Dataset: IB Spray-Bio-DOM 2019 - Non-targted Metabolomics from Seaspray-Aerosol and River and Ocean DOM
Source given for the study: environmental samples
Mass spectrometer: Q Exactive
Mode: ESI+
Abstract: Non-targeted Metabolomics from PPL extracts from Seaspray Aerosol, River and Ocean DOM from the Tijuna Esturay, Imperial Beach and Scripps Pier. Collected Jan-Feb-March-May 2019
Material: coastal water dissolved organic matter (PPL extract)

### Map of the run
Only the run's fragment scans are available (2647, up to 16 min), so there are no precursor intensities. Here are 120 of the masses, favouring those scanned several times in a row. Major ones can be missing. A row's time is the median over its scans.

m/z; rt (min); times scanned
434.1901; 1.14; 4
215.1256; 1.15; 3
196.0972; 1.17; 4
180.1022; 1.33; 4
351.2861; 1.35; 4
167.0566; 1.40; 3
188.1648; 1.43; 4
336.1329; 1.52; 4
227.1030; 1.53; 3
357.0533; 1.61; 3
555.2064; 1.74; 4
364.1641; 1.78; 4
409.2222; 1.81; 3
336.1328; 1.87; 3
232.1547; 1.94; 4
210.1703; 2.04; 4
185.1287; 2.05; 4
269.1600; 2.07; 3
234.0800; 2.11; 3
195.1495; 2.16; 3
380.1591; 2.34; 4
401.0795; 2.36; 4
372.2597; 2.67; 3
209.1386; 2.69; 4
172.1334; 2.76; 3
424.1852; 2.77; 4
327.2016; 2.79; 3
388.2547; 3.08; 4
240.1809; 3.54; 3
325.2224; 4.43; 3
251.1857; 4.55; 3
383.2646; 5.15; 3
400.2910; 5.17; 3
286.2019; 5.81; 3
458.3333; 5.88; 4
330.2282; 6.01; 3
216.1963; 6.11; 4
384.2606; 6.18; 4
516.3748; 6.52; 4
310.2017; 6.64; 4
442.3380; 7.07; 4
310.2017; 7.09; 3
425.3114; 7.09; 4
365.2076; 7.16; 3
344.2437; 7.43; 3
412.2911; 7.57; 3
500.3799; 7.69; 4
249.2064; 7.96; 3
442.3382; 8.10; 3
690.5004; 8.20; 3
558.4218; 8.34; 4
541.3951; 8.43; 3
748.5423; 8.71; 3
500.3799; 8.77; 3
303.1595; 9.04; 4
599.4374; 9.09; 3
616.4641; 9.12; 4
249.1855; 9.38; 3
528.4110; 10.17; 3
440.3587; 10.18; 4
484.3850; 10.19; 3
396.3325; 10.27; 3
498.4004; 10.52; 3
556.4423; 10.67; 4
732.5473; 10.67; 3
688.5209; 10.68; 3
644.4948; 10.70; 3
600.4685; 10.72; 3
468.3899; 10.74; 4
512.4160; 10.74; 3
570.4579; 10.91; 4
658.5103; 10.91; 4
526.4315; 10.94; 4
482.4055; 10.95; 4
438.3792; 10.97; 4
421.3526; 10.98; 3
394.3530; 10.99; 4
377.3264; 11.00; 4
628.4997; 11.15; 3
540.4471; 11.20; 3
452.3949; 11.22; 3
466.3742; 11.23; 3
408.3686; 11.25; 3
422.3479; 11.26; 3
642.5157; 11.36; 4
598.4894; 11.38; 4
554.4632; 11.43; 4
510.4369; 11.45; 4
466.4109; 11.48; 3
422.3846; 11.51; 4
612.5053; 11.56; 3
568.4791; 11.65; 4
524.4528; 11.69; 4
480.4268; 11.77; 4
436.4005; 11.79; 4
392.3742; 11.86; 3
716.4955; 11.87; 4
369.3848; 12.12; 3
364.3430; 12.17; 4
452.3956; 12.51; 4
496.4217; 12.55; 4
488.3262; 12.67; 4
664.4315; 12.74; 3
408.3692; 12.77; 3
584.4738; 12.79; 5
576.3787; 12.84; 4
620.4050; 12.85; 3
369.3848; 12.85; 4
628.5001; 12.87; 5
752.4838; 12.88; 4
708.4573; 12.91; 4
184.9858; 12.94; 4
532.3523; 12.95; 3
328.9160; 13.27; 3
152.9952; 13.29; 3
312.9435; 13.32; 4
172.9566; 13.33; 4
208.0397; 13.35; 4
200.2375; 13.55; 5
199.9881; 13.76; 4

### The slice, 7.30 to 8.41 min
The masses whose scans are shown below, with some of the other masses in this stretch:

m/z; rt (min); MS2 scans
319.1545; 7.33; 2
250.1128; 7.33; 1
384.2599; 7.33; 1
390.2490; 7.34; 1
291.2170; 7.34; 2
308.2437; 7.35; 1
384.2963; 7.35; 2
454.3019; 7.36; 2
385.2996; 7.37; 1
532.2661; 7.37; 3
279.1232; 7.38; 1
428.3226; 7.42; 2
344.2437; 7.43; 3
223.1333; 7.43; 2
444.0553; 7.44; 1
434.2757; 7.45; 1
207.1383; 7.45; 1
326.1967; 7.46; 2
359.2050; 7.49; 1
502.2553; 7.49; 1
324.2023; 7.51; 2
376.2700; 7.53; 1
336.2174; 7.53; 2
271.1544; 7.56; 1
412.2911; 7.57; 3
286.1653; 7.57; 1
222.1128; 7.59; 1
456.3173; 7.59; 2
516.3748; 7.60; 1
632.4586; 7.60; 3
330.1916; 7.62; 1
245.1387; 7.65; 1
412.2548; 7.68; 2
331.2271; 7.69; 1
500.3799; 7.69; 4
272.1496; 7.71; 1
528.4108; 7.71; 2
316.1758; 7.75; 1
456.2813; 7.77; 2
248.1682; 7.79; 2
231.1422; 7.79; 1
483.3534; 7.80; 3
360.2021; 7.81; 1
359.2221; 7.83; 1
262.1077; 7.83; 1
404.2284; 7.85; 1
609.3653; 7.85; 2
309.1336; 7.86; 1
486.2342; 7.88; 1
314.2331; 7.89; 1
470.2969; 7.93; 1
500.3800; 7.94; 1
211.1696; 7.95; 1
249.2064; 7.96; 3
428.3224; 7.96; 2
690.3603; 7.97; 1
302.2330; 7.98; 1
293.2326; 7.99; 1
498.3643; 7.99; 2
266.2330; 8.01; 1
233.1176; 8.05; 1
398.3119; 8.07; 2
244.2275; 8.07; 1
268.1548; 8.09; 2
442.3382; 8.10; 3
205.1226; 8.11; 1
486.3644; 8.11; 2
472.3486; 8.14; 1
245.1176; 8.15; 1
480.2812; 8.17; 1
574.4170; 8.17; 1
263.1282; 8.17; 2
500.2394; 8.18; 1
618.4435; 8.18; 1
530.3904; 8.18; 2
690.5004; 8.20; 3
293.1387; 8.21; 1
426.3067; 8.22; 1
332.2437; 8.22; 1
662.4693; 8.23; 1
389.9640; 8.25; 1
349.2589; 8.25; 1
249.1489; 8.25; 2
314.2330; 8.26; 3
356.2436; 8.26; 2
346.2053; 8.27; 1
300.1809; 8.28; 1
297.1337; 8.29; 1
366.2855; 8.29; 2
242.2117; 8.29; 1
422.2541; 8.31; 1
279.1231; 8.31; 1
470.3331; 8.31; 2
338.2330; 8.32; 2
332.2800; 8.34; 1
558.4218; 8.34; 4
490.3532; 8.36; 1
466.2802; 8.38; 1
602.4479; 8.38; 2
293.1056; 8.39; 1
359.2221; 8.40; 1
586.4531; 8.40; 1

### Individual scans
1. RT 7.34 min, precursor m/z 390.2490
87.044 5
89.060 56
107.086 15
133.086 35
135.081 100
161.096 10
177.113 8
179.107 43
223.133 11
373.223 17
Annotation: Likely formula C19H32O7 ([M+NH4]+, ion C19H36NO7+).
Peaks:
87.044 = C4H7O2+
89.060 = C4H9O2+
107.086 = C8H11+
135.081 = C9H11O+
161.096 = C11H13O+
177.113 = C8H17O4+
179.107 = C11H15O2+
373.223 = C19H33O7+ loss of NH3
Chance of each structure for C19H32O7 [M+NH4]+:
Cc1ccc(OCCOCCOCCOCCOCCOCCO)cc1 (in silico) 10%
Cc1cccc(OCCOCCOCCOCCOCCOCCO)c1 (in silico) 3%
none of these 87%

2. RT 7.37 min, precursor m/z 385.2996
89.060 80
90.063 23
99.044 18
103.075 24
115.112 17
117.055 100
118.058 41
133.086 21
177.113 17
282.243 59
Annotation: The ion is C18H42NO7+. Likely class: Organooxygen compounds. The selected precursor is its M+1 isotope peak.

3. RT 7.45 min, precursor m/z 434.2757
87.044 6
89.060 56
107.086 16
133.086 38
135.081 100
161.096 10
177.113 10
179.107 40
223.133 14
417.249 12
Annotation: Likely formula C21H36O8 ([M+NH4]+, ion C21H40NO8+).
Peaks:
87.044 = C4H7O2+
89.060 = C4H9O2+
107.086 = C8H11+
135.081 = C9H11O+
161.096 = C11H13O+
177.113 = C8H17O4+
179.107 = C11H15O2+
223.133 = C13H19O3+
417.249 = C21H37O8+ loss of NH3

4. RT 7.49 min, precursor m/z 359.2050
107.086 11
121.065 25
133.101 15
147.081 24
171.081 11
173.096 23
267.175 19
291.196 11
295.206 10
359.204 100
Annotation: Tentative composition C16H32NaO7+. This ion alone may not settle the call.
Peaks:
107.086 = C8H11+
121.065 = C8H9O+
147.081 = C10H11O+
171.081 = C12H11O+
173.096 = C12H13O+
359.204 = precursor

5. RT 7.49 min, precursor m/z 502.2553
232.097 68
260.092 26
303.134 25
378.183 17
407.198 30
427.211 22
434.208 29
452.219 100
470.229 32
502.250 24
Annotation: Tentative composition C26H36N3O7+.
Peaks:
232.097 = C13H14NO3+
260.092 = C14H14NO4+
303.134 = C16H19N2O4+ loss of C10H17NO3
378.183 = C24H26O4+•
407.198 = C24H27N2O4+
434.208 = C25H28N3O4+
452.219 = C25H30N3O5+
470.229 = C25H32N3O6+ loss of CH4O
502.250 = precursor

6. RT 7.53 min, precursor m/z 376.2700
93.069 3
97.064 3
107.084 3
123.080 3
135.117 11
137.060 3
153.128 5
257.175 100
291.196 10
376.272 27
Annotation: Ranked ion formulas (unconfirmed): C19H38NO6+ 0.59. Assuming C19H38NO6+: assigned product ions: 291.196 C18H27O3+, 257.175 C14H25O4+, 153.128 C10H17O+, 135.117 C10H15+.

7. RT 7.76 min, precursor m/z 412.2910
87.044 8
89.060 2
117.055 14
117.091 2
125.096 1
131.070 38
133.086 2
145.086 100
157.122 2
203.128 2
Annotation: Likely formula C19H38O8 ([M+NH4]+, ion C19H42NO8+).
Peaks:
87.044 = C4H7O2+
117.055 = C5H9O3+
131.070 = C6H11O3+
145.086 = C7H13O3+
Chance of each structure for C19H38O8 [M+NH4]+:
CCCCOCCOCCOCCOCCOCCOCCC(=O)OCC 46%
CCC(C)COCCOCCOCCOCCOCCOCCC(=O)OC 4%
none of these 50%

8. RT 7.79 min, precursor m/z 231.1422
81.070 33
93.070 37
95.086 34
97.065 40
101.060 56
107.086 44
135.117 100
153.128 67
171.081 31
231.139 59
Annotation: Ranked ion formulas (unconfirmed): C12H23O2S+ 0.51. Assuming C12H23O2S+: fragment formulas: 153.128 C10H17O+, 135.117 C10H15+, 107.086 C8H11+, 101.060 C5H9O2+, 97.065 C6H9O+, 95.086 C7H11+, 93.070 C7H9+, 81.070 C6H9+.

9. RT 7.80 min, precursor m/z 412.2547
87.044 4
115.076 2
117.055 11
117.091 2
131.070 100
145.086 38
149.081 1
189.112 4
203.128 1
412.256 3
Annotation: Likely formula C18H34O9 ([M+NH4]+, ion C18H38NO9+).
Peaks:
117.055 = C5H9O3+
131.070 = C6H11O3+
145.086 = C7H13O3+
412.256 = precursor

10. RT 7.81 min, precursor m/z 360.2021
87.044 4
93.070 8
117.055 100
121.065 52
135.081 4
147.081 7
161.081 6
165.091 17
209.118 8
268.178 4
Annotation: [M+NH4]+ of C17H26O7; a weak lead is COC(=O)COCCOCCOCCOCCOc1ccccc1 or something close to it.
Peaks:
87.044 = C4H7O2+
93.070 = C7H9+
117.055 = C5H9O3+
121.065 = C8H9O+
135.081 = C9H11O+
147.081 = C10H11O+
161.081 = C7H13O4+ loss of C10H17NO3
165.091 = C10H13O2+ loss of C7H17NO5
209.118 = C12H17O3+ loss of C5H13NO4
Chance of each structure for C17H26O7 [M+NH4]+:
COC(=O)COCCOCCOCCOCCOc1ccccc1 36%
none of these 64%

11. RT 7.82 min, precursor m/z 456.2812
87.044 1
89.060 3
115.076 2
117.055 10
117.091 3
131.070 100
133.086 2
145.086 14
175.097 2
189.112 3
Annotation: Likely formula C20H38O10 ([M+NH4]+, ion C20H42NO10+).
Peaks:
117.055 = C5H9O3+
131.070 = C6H11O3+
145.086 = C7H13O3+

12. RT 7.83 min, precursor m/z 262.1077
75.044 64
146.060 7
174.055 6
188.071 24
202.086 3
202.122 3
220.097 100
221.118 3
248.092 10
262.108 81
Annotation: The ion is C14H16NO4+.
Peaks:
75.044 = C3H7O2+ loss of C11H9NO2
146.060 = C9H8NO+ loss of C5H8O3
174.055 = C10H8NO2+ loss of C4H8O2
188.071 = C11H10NO2+ loss of C3H6O2
220.097 = C12H14NO3+ loss of C2H2O
248.092 = C13H14NO4+ loss of CH2
262.108 = precursor

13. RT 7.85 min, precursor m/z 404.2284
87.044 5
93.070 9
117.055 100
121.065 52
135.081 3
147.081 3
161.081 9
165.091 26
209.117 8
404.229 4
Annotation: [M+NH4]+ of C19H30O8; best candidate, uncertain: COC(=O)COCCOCCOCCOCCOCCOc1ccccc1. Likely class: Phenol ethers.
Peaks:
87.044 = C4H7O2+
93.070 = C7H9+
117.055 = C5H9O3+
121.065 = C8H9O+
161.081 = C7H13O4+
165.091 = C10H13O2+
209.117 = C12H17O3+ loss of C7H17NO5
404.229 = precursor
Chance of each structure for C19H30O8 [M+NH4]+:
COC(=O)COCCOCCOCCOCCOCCOc1ccccc1 69%
none of these 31%

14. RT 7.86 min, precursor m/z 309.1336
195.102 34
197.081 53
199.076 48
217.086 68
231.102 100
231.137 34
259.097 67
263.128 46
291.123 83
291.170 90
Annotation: Likely formula C16H20O6 ([M+H]+, ion C16H21O6+).
Peaks:
195.102 = C11H15O3+ loss of C5H6O3
197.081 = C10H13O4+ loss of C6H8O2
199.076 = C13H11O2+
217.086 = C13H13O3+ loss of C3H8O3
231.102 = C14H15O3+ loss of C2H6O3
231.137 = C15H19O2+ loss of CH2O4
259.097 = C15H15O4+
263.128 = C15H19O4+ loss of CH2O2
291.123 = C16H19O5+ loss of H2O

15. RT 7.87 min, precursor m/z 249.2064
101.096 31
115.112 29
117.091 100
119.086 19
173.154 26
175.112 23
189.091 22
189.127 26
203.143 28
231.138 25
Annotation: Likely formula C13H28O4 ([M+H]+, ion C13H29O4+). Likely class: Organooxygen compounds.
Peaks:
101.096 = C6H13O+ loss of C7H16O3
115.112 = C7H15O+ loss of C6H14O3
117.091 = C6H13O2+ loss of C7H16O2
119.086 = C9H11+
173.154 = C10H21O2+ loss of C3H8O2

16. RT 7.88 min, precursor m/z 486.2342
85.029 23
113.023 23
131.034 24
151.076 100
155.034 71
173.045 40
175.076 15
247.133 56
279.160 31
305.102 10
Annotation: Likely formula C23H32O10 ([M+NH4]+, ion C23H36NO10+). Likely class: Organooxygen compounds.
Peaks:
85.029 = C4H5O2+
113.023 = C5H5O3+
131.034 = C5H7O4+
151.076 = C9H11O2+
155.034 = C7H7O4+
173.045 = C7H9O5+
175.076 = C11H11O2+
247.133 = C15H19O3+
279.160 = C16H23O4+
Chance of each structure for C23H32O10 [M+NH4]+:
COC(=O)CCC1(C)CCc2cc(OC3OC(C(=O)OC)C(O)C(O)C3O)c(C)c(C)c2O1 (in silico) 10%
none of these 90%

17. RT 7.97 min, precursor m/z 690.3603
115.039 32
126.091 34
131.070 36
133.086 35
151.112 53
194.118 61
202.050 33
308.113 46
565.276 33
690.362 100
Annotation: Ranked ion formulas (unconfirmed): C35H52N3O11+ 0.19. Low-mass fragments fit 151.112 C10H15O+, 131.070 C6H11O3+, 126.091 C7H12NO+, 115.039 C5H7O3+.

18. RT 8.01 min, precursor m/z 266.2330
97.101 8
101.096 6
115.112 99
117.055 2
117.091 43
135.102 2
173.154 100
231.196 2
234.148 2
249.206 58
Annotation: Elutes with scan 15, and the two masses fit one molecule, C13H28O4, as [M+H]+ there and [M+NH4]+ here. [M+NH4]+ of C13H28O4, probably Tri(propylene glycol) butyl ether, CCCCOCC(C)OCC(C)OCC(C)O. Likely class: Organooxygen compounds.
Peaks:
97.101 = C7H13+
101.096 = C6H13O+
115.112 = C7H15O+ from *C(C)COCCCC
117.091 = C6H13O2+ from *CC(C)OCC(C)O
173.154 = C10H21O2+ from *C(C)COC(C)COCCCC
249.206 = C13H29O4+ loss of NH3
Chance of each structure for C13H28O4 [M+NH4]+:
Tri(propylene glycol) butyl ether, CCCCOCC(C)OCC(C)OCC(C)O 71%
3-[3-(3-butoxypropoxy)propoxy]propan-1-ol, CCCCOCCCOCCCOCCCO 8%
none of these 21%

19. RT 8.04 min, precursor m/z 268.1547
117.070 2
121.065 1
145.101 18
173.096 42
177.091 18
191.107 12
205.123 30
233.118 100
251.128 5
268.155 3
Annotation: The ion is C14H22NO4+.
Peaks:
145.101 = C11H13+ loss of C3H9NO4
173.096 = C12H13O+
177.091 = C11H13O2+ loss of C3H9NO2
191.107 = C12H15O2+ loss of C2H7NO2
205.123 = C13H17O2+ loss of CH5NO2
233.118 = C14H17O3+ loss of H2O + NH3
251.128 = C14H19O4+ loss of NH3
268.155 = precursor

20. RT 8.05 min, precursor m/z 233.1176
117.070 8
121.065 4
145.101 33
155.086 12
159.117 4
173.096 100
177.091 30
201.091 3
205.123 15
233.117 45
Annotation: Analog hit: Ibuprofen carboxy acid | CC(Cc1ccc(C(C)C(=O)O)cc1)C(=O)O | [M+H-H2O]+ | delta +14.0157 | +CH2. That gives C14H17O3+. Probably one more CH2 (methylated form or homolog); the site is not known. The formula is firmer than the structure.
Peaks:
117.070 = C9H9+ loss of C5H8O3
121.065 = C8H9O+ loss of C6H8O2
145.101 = C11H13+ loss of C3H4O3
155.086 = C12H11+ loss of C2H6O3
159.117 = C12H15+ loss of C2H2O3
173.096 = C12H13O+ loss of C2H4O2
177.091 = C11H13O2+ loss of C3H4O
201.091 = C13H13O2+ loss of CH4O
205.123 = C13H17O2+ loss of CO
233.117 = precursor

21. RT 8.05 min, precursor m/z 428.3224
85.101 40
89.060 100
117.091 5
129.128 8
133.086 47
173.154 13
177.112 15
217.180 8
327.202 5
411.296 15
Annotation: Likely formula C20H42O8 ([M+NH4]+, ion C20H46NO8+). Likely class: Organooxygen compounds.
Peaks:
85.101 = C6H13+
89.060 = C4H9O2+
117.091 = C6H13O2+
129.128 = C8H17O+
173.154 = C10H21O2+
177.112 = C8H17O4+
217.180 = C12H25O3+
327.202 = C14H31O8+ loss of C6H15N
411.296 = C20H43O8+ loss of NH3
Chance of each structure for C20H42O8 [M+NH4]+:
CCCCCCOCCOCCOCCOCCOCCOCCOCCO 47%
CCC(C)CCOCCOCCOCCOCCOCCOCCOCCO 12%
none of these 41%

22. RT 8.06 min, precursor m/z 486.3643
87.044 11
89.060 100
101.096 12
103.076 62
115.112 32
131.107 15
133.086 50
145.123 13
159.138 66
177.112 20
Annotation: Likely formula C23H48O9 ([M+NH4]+, ion C23H52NO9+). Likely class: Organooxygen compounds.
Peaks:
87.044 = C4H7O2+
89.060 = C4H9O2+
101.096 = C6H13O+
103.076 = C5H11O2+
115.112 = C7H15O+
131.107 = C7H15O2+
145.123 = C8H17O2+
159.138 = C9H19O2+
177.112 = C8H17O4+

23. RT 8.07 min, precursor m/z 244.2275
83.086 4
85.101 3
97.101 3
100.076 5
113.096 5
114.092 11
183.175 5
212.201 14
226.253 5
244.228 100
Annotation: Likely formula C14H29NO2 ([M+H]+, ion C14H30NO2+).
Peaks:
83.086 = C6H11+ loss of C8H19NO2
85.101 = C6H13+ loss of C8H17NO2
97.101 = C7H13+ loss of C7H17NO2
100.076 = C5H10NO+ loss of C9H20O
113.096 = C7H13O+ loss of C7H17NO
114.092 = C6H12NO+ loss of C8H18O
183.175 = C12H23O+ loss of C2H7NO
212.201 = C13H26NO+ loss of CH4O
244.228 = precursor
Chance of each structure for C14H29NO2 [M+H]+:
6-(octylamino)hexanoic acid, CCCCCCCCNCCCCCC(=O)O 20%
CCCCCC(CC)NCCCCCC(=O)O 10%
none of these 70%

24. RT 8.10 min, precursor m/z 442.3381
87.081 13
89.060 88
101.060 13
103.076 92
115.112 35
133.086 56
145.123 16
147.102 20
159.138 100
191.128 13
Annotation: Likely formula C21H44O8 ([M+NH4]+, ion C21H48NO8+). Likely class: Organooxygen compounds.
Peaks:
87.081 = C5H11O+
89.060 = C4H9O2+
101.060 = C5H9O2+
103.076 = C5H11O2+
115.112 = C7H15O+
145.123 = C8H17O2+
147.102 = C7H15O3+
159.138 = C9H19O2+
191.128 = C9H19O4+

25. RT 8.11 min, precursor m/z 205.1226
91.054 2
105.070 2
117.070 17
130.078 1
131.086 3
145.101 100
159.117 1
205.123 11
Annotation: The ion is C13H17O2+.
Peaks:
117.070 = C9H9+ loss of C4H8O2
145.101 = C11H13+ loss of C2H4O2
205.123 = precursor

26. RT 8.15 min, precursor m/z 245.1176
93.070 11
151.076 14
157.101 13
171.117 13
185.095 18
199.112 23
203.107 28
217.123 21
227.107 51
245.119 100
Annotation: The ion is C15H17O3+.
Peaks:
93.070 = C7H9+ loss of C8H8O3
151.076 = C9H11O2+ loss of C6H6O
157.101 = C12H13+ loss of C3H4O3
171.117 = C13H15+ loss of C2H2O3
199.112 = C14H15O+ loss of CH2O2
203.107 = C13H15O2+ loss of C2H2O
217.123 = C14H17O2+ loss of CO
227.107 = C15H15O2+ loss of H2O
245.119 = precursor

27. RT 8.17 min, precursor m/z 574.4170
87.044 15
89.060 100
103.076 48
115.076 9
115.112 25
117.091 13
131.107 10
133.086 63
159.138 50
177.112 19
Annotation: Likely formula C27H56O11 ([M+NH4]+, ion C27H60NO11+). Likely class: Organooxygen compounds.
Peaks:
87.044 = C4H7O2+
89.060 = C4H9O2+
103.076 = C5H11O2+
115.076 = C6H11O2+
115.112 = C7H15O+
117.091 = C6H13O2+
131.107 = C7H15O2+
159.138 = C9H19O2+
177.112 = C8H17O4+

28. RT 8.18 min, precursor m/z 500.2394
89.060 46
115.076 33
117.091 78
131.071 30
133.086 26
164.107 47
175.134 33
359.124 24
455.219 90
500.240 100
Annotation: Tentative composition C26H34N3O7+.
Peaks:
115.076 = C6H11O2+
117.091 = C6H13O2+
131.071 = C6H11O3+
164.107 = C10H14NO+
175.134 = C9H19O3+
359.124 = C18H19N2O6+ loss of C8H15NO
455.219 = C25H31N2O6+ loss of CH3NO
500.240 = precursor

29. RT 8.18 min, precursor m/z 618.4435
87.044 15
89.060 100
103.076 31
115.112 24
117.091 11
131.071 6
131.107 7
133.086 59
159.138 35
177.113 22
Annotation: Likely formula C29H60O12 ([M+NH4]+, ion C29H64NO12+). Likely class: Organooxygen compounds.
Peaks:
87.044 = C4H7O2+
89.060 = C4H9O2+
103.076 = C5H11O2+
115.112 = C7H15O+
117.091 = C6H13O2+
131.071 = C6H11O3+
131.107 = C7H15O2+
159.138 = C9H19O2+
177.113 = C8H17O4+

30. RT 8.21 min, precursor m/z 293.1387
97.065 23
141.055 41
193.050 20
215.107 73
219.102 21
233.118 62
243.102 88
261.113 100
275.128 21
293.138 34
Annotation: The ion is C16H21O5+.
Peaks:
97.065 = C6H9O+ loss of C10H12O4
141.055 = C7H9O3+ loss of C9H12O2
193.050 = C10H9O4+ loss of C6H12O
215.107 = C14H15O2+ loss of C2H6O3
219.102 = C13H15O3+ loss of C3H6O2
233.118 = C14H17O3+ loss of C2H4O2
243.102 = C15H15O3+
261.113 = C15H17O4+ loss of CH4O
275.128 = C16H19O4+ loss of H2O
293.138 = precursor

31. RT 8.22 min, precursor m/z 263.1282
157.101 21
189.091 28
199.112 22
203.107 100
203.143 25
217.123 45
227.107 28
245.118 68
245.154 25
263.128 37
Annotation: The ion is C15H19O4+. Possibly formed in the source.
Peaks:
157.101 = C12H13+ loss of C3H6O4
189.091 = C12H13O2+ loss of C3H6O2
199.112 = C14H15O+ loss of CH2O2 + H2O
203.107 = C13H15O2+ loss of C2H4O2
217.123 = C14H17O2+ loss of CH2O2
227.107 = C15H15O2+ loss of 2 H2O
245.118 = C15H17O3+ loss of H2O
263.128 = precursor

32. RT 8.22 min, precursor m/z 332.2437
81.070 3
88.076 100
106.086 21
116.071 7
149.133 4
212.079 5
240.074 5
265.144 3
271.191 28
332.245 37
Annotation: Likely formula C17H33NO5 ([M+H]+, ion C17H34NO5+).
Peaks:
88.076 = C4H10NO+
106.086 = C4H12NO2+
116.071 = C5H10NO2+
149.133 = C11H17+
271.191 = C15H27O4+ loss of C2H7NO
332.245 = precursor
Chance of each structure for C17H33NO5 [M+H]+:
O=C(O)CCCCCCCCCCCC(=O)OCCNCCO (in silico) 21%
none of these 79%

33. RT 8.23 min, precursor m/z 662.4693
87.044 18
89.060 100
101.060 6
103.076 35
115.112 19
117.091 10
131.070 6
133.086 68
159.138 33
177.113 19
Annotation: Likely formula C31H64O13 ([M+NH4]+, ion C31H68NO13+). Likely class: Organooxygen compounds.
Peaks:
87.044 = C4H7O2+
89.060 = C4H9O2+
101.060 = C5H9O2+
103.076 = C5H11O2+
115.112 = C7H15O+
117.091 = C6H13O2+
131.070 = C6H11O3+
159.138 = C9H19O2+
177.113 = C8H17O4+

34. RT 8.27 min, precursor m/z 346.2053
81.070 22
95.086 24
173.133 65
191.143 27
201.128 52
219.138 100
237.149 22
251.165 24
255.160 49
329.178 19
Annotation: Tentative composition C17H32NO4S+. A better scan would help confirm this.
Peaks:
81.070 = C6H9+
95.086 = C7H11+
173.133 = C13H17+
191.143 = C13H19O+
201.128 = C14H17O+
219.138 = C14H19O2+
237.149 = C14H21O3+
251.165 = C15H23O3+
255.160 = C14H23O4+ loss of C3H9NS
329.178 = C17H29O4S+ loss of NH3

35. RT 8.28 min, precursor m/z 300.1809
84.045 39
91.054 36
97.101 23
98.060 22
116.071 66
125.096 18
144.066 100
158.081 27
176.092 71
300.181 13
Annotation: The ion is C15H26NO5+. Likely class: Carboxylic acids and derivatives.
Peaks:
84.045 = C4H6NO+
91.054 = C7H7+
97.101 = C7H13+
98.060 = C5H8NO+
116.071 = C5H10NO2+ loss of C10H16O3
125.096 = C8H13O+ loss of C7H13NO4
144.066 = C6H10NO3+ loss of C9H16O2
158.081 = C7H12NO3+ loss of C8H14O2
176.092 = C7H14NO4+ loss of C8H12O
300.181 = precursor

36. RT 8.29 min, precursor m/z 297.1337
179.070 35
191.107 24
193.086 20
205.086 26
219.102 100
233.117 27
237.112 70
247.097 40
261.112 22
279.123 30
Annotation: Likely formula C15H20O6 ([M+H]+, ion C15H21O6+).
Peaks:
179.070 = C10H11O3+ loss of C5H10O3
191.107 = C12H15O2+ loss of C3H6O4
193.086 = C11H13O3+ loss of C4H8O3
205.086 = C12H13O3+ loss of C3H8O3
219.102 = C13H15O3+ loss of C2H6O3
233.117 = C14H17O3+ loss of CH2O2 + H2O
237.112 = C13H17O4+ loss of C2H4O2
247.097 = C14H15O4+
261.112 = C15H17O4+ loss of 2 H2O
279.123 = C15H19O5+ loss of H2O

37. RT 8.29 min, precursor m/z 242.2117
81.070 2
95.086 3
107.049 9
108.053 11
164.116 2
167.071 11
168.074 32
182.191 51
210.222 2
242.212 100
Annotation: The ion is C14H28NO2+. Likely class: Carboxylic acids and derivatives.
Peaks:
81.070 = C6H9+ loss of C8H19NO2
95.086 = C7H11+ loss of C7H17NO2
107.049 = C7H7O+
182.191 = C12H24N+ loss of C2H4O2
242.212 = precursor

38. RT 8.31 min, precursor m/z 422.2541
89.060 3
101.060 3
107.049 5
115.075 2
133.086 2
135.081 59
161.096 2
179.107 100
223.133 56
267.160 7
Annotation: Likely formula C23H32O6 ([M+NH4]+, ion C23H36NO6+). Likely class: Benzene and substituted derivatives.
Peaks:
107.049 = C7H7O+
135.081 = C9H11O+
179.107 = C11H15O2+
223.133 = C13H19O3+ loss of C10H17NO3
267.160 = C15H23O4+ loss of C8H13NO2
Chance of each structure for C23H32O6 [M+NH4]+:
CC(C)(c1ccc(OCCOCCO)cc1)c1ccc(OCCOCCO)cc1 18%
CC(C)(c1ccc(OCCO)cc1)c1ccc(OCCOCCOCCO)cc1 (in silico) 18%
none of these 64%

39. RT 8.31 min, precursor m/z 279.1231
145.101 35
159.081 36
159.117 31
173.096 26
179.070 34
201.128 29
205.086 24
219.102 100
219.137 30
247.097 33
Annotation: Elutes with scan 36, and together they fit one molecule, C15H20O6, as [M+H]+ there and [M+H-H2O]+ here. That would make the ion C15H19O5+.
Peaks:
145.101 = C11H13+ loss of C4H6O5
159.081 = C11H11O+ loss of C4H8O4
159.117 = C12H15+ loss of C3H4O5
173.096 = C12H13O+ loss of C3H6O4
179.070 = C10H11O3+ loss of C5H8O2
201.128 = C14H17O+ loss of CH2O4
205.086 = C12H13O3+ loss of C3H6O2
219.102 = C13H15O3+ loss of C2H4O2
247.097 = C14H15O4+ loss of CH4O

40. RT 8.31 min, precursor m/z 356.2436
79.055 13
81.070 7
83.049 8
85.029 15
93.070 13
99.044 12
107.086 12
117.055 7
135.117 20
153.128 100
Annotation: Ranked ion formulas (unconfirmed): C19H34NO5+ 0.82. Assuming C19H34NO5+: assigned ions: 153.128 C10H17O+, 135.117 C10H15+, 117.055 C5H9O3+, 107.086 C8H11+, 99.044 C5H7O2+, 93.070 C7H9+, 85.029 C4H5O2+, 83.049 C5H7O+, 81.070 C6H9+, 79.055 C6H7+.

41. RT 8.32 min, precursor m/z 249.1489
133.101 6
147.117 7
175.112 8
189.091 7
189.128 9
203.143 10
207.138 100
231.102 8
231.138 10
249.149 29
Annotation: The ion is C15H21O3+.
Peaks:
147.117 = C11H15+ loss of C4H6O3
175.112 = C12H15O+ loss of C3H6O2
189.091 = C12H13O2+ loss of C3H8O
189.128 = C13H17O+ loss of C2H4O2
203.143 = C14H19O+ loss of CH2O2
207.138 = C13H19O2+ loss of C2H2O
231.138 = C15H19O2+ loss of H2O
249.149 = precursor

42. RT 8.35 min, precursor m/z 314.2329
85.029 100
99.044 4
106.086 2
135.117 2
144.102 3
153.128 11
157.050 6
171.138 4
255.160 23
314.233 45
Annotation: Level 3: CAR 10:1 | C17H31NO4 | [M+H]+.
Peaks:
85.029 = C4H5O2+
99.044 = C5H7O2+
153.128 = C10H17O+ loss of C7H15NO3
157.050 = C7H9O4+ loss of C10H23N
171.138 = C10H19O2+ loss of C7H13NO2
255.160 = C14H23O4+ loss of C3H9N
314.233 = precursor

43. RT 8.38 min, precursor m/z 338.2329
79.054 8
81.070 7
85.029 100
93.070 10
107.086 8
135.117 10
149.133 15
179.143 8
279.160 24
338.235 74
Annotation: Lipid: CAR 12:3 (C19H31NO4, [M+H]+).
Peaks:
79.054 = C6H7+
81.070 = C6H9+
85.029 = C4H5O2+
93.070 = C7H9+
107.086 = C8H11+
135.117 = C10H15+
149.133 = C11H17+ loss of C8H15NO4
179.143 = C12H19O+ loss of C7H13NO3
279.160 = C16H23O4+ loss of C3H9N
338.235 = precursor

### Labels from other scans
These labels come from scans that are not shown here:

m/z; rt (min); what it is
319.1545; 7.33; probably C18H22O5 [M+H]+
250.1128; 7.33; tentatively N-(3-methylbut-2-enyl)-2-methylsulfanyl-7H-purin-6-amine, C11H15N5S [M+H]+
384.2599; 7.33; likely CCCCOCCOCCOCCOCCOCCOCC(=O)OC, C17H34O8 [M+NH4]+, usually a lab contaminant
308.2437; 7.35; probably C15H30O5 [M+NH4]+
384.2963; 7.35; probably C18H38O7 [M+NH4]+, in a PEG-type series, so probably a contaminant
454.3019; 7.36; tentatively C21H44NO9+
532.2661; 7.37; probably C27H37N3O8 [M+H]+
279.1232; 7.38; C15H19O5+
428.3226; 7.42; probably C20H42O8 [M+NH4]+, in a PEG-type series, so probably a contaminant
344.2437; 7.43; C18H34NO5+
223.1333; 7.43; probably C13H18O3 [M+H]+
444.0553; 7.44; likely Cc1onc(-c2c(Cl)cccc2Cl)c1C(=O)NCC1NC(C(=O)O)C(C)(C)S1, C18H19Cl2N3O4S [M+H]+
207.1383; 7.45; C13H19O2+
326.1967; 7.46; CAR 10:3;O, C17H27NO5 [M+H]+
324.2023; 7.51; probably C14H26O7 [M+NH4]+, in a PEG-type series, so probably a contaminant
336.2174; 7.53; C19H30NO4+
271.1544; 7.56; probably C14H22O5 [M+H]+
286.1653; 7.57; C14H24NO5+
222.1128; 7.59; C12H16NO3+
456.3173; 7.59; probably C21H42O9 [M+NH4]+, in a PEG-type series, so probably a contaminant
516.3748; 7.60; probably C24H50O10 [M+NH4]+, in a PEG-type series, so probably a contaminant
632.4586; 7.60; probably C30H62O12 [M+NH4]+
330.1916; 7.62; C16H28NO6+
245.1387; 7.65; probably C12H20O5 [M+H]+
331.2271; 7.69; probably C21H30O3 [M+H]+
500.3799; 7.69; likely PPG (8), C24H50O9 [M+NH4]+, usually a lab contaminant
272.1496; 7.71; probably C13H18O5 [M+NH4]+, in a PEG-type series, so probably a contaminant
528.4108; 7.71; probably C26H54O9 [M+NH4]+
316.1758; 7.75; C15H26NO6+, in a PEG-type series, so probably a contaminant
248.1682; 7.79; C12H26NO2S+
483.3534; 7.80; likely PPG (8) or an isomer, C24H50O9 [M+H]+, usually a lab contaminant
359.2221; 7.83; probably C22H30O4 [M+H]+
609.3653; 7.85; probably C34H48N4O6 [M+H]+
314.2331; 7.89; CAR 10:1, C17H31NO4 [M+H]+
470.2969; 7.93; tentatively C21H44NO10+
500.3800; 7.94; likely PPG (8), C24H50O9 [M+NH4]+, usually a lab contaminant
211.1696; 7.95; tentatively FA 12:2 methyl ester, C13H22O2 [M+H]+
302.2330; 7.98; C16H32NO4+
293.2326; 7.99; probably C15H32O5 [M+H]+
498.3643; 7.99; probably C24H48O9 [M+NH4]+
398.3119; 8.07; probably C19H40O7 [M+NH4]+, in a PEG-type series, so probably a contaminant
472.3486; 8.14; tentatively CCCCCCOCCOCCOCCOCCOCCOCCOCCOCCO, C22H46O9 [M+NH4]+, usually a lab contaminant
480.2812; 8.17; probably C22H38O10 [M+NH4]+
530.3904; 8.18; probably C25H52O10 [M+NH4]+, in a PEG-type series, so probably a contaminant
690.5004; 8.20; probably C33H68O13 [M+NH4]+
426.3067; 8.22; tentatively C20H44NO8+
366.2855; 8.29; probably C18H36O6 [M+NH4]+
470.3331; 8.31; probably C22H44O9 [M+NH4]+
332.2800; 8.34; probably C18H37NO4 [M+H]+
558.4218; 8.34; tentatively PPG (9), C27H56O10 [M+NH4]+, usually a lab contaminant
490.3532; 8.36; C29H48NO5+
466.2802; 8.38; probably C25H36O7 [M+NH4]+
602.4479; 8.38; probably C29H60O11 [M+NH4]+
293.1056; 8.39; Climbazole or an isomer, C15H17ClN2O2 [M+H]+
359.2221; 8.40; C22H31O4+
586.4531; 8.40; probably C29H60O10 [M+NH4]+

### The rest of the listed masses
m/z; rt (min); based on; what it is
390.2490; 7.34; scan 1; probably C19H32O7 [M+NH4]+
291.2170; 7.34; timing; probably [M+H]+ of the molecule that gives 308.2437 (C15H30O5)
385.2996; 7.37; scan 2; perhaps an isotope peak of C18H42NO7+
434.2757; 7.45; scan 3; probably C21H36O8 [M+NH4]+
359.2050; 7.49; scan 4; tentatively C16H32NaO7+
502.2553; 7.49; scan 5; tentatively C26H36N3O7+
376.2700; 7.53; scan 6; unknown
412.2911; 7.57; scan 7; probably C19H38O8 [M+NH4]+, in a PEG-type series, so probably a contaminant
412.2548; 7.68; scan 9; probably C18H34O9 [M+NH4]+, in a PEG-type series, so probably a contaminant
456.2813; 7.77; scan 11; probably C20H38O10 [M+NH4]+, in a PEG-type series, so probably a contaminant
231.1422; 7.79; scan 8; unknown
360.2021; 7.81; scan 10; tentatively COC(=O)COCCOCCOCCOCCOc1ccccc1 or an isomer, C17H26O7 [M+NH4]+, usually a lab contaminant
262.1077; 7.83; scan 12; C14H16NO4+
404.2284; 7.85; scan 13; tentatively COC(=O)COCCOCCOCCOCCOCCOc1ccccc1, C19H30O8 [M+NH4]+, usually a lab contaminant
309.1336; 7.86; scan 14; probably C16H20O6 [M+H]+
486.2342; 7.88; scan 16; probably C23H32O10 [M+NH4]+
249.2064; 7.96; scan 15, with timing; probably [M+H]+ of the molecule that gives 266.2330 (likely Tri(propylene glycol) butyl ether), usually a lab contaminant
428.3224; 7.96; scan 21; probably C20H42O8 [M+NH4]+, in a PEG-type series, so probably a contaminant
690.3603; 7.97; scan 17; unknown
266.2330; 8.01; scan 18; likely Tri(propylene glycol) butyl ether, C13H28O4 [M+NH4]+, usually a lab contaminant
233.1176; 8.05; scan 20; C14H17O3+
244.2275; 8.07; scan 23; probably C14H29NO2 [M+H]+
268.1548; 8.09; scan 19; C14H22NO4+
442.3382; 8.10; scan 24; probably C21H44O8 [M+NH4]+, in a PEG-type series, so probably a contaminant
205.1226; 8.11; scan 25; C13H17O2+
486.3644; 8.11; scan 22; probably C23H48O9 [M+NH4]+, in a PEG-type series, so probably a contaminant
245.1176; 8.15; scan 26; C15H17O3+
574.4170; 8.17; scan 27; probably C27H56O11 [M+NH4]+, in a PEG-type series, so probably a contaminant
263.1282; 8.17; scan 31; C15H19O4+
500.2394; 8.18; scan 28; tentatively C26H34N3O7+
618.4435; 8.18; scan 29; probably C29H60O12 [M+NH4]+, in a PEG-type series, so probably a contaminant
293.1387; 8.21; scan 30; C16H21O5+
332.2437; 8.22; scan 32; probably C17H33NO5 [M+H]+
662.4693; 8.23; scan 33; probably C31H64O13 [M+NH4]+, in a PEG-type series, so probably a contaminant
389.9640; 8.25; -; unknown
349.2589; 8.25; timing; probably [M+H]+ of the molecule that gives 366.2855 (C18H36O6)
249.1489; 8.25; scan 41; C15H21O3+
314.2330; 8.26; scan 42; CAR 10:1, C17H31NO4 [M+H]+
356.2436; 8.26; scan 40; unknown
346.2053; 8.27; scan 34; tentatively C17H32NO4S+
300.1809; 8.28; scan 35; C15H26NO5+
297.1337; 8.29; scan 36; probably C15H20O6 [M+H]+
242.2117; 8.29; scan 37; C14H28NO2+
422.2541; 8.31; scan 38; probably C23H32O6 [M+NH4]+
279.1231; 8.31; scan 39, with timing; probably [M+H-H2O]+ of the molecule that gives 297.1337 (C15H20O6)
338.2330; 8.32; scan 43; CAR 12:3, C19H31NO4 [M+H]+

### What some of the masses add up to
- At 7.35 min, 2 masses probably come from one molecule, C15H30O5: 308.2437 [M+NH4]+ and 291.2170 [M+H]+.
- At 8.01 min, 2 masses probably come from one molecule, likely Tri(propylene glycol) butyl ether (C13H28O4), usually a lab contaminant: 266.2330 [M+NH4]+ and 249.2064 [M+H]+.
- At 8.29 min, 2 masses probably come from one molecule, C15H20O6: 297.1337 [M+H]+ and 279.1231 [M+H-H2O]+.
- At 8.29 min, 2 masses probably come from one molecule, C18H36O6: 366.2855 [M+NH4]+ and 349.2589 [M+H]+.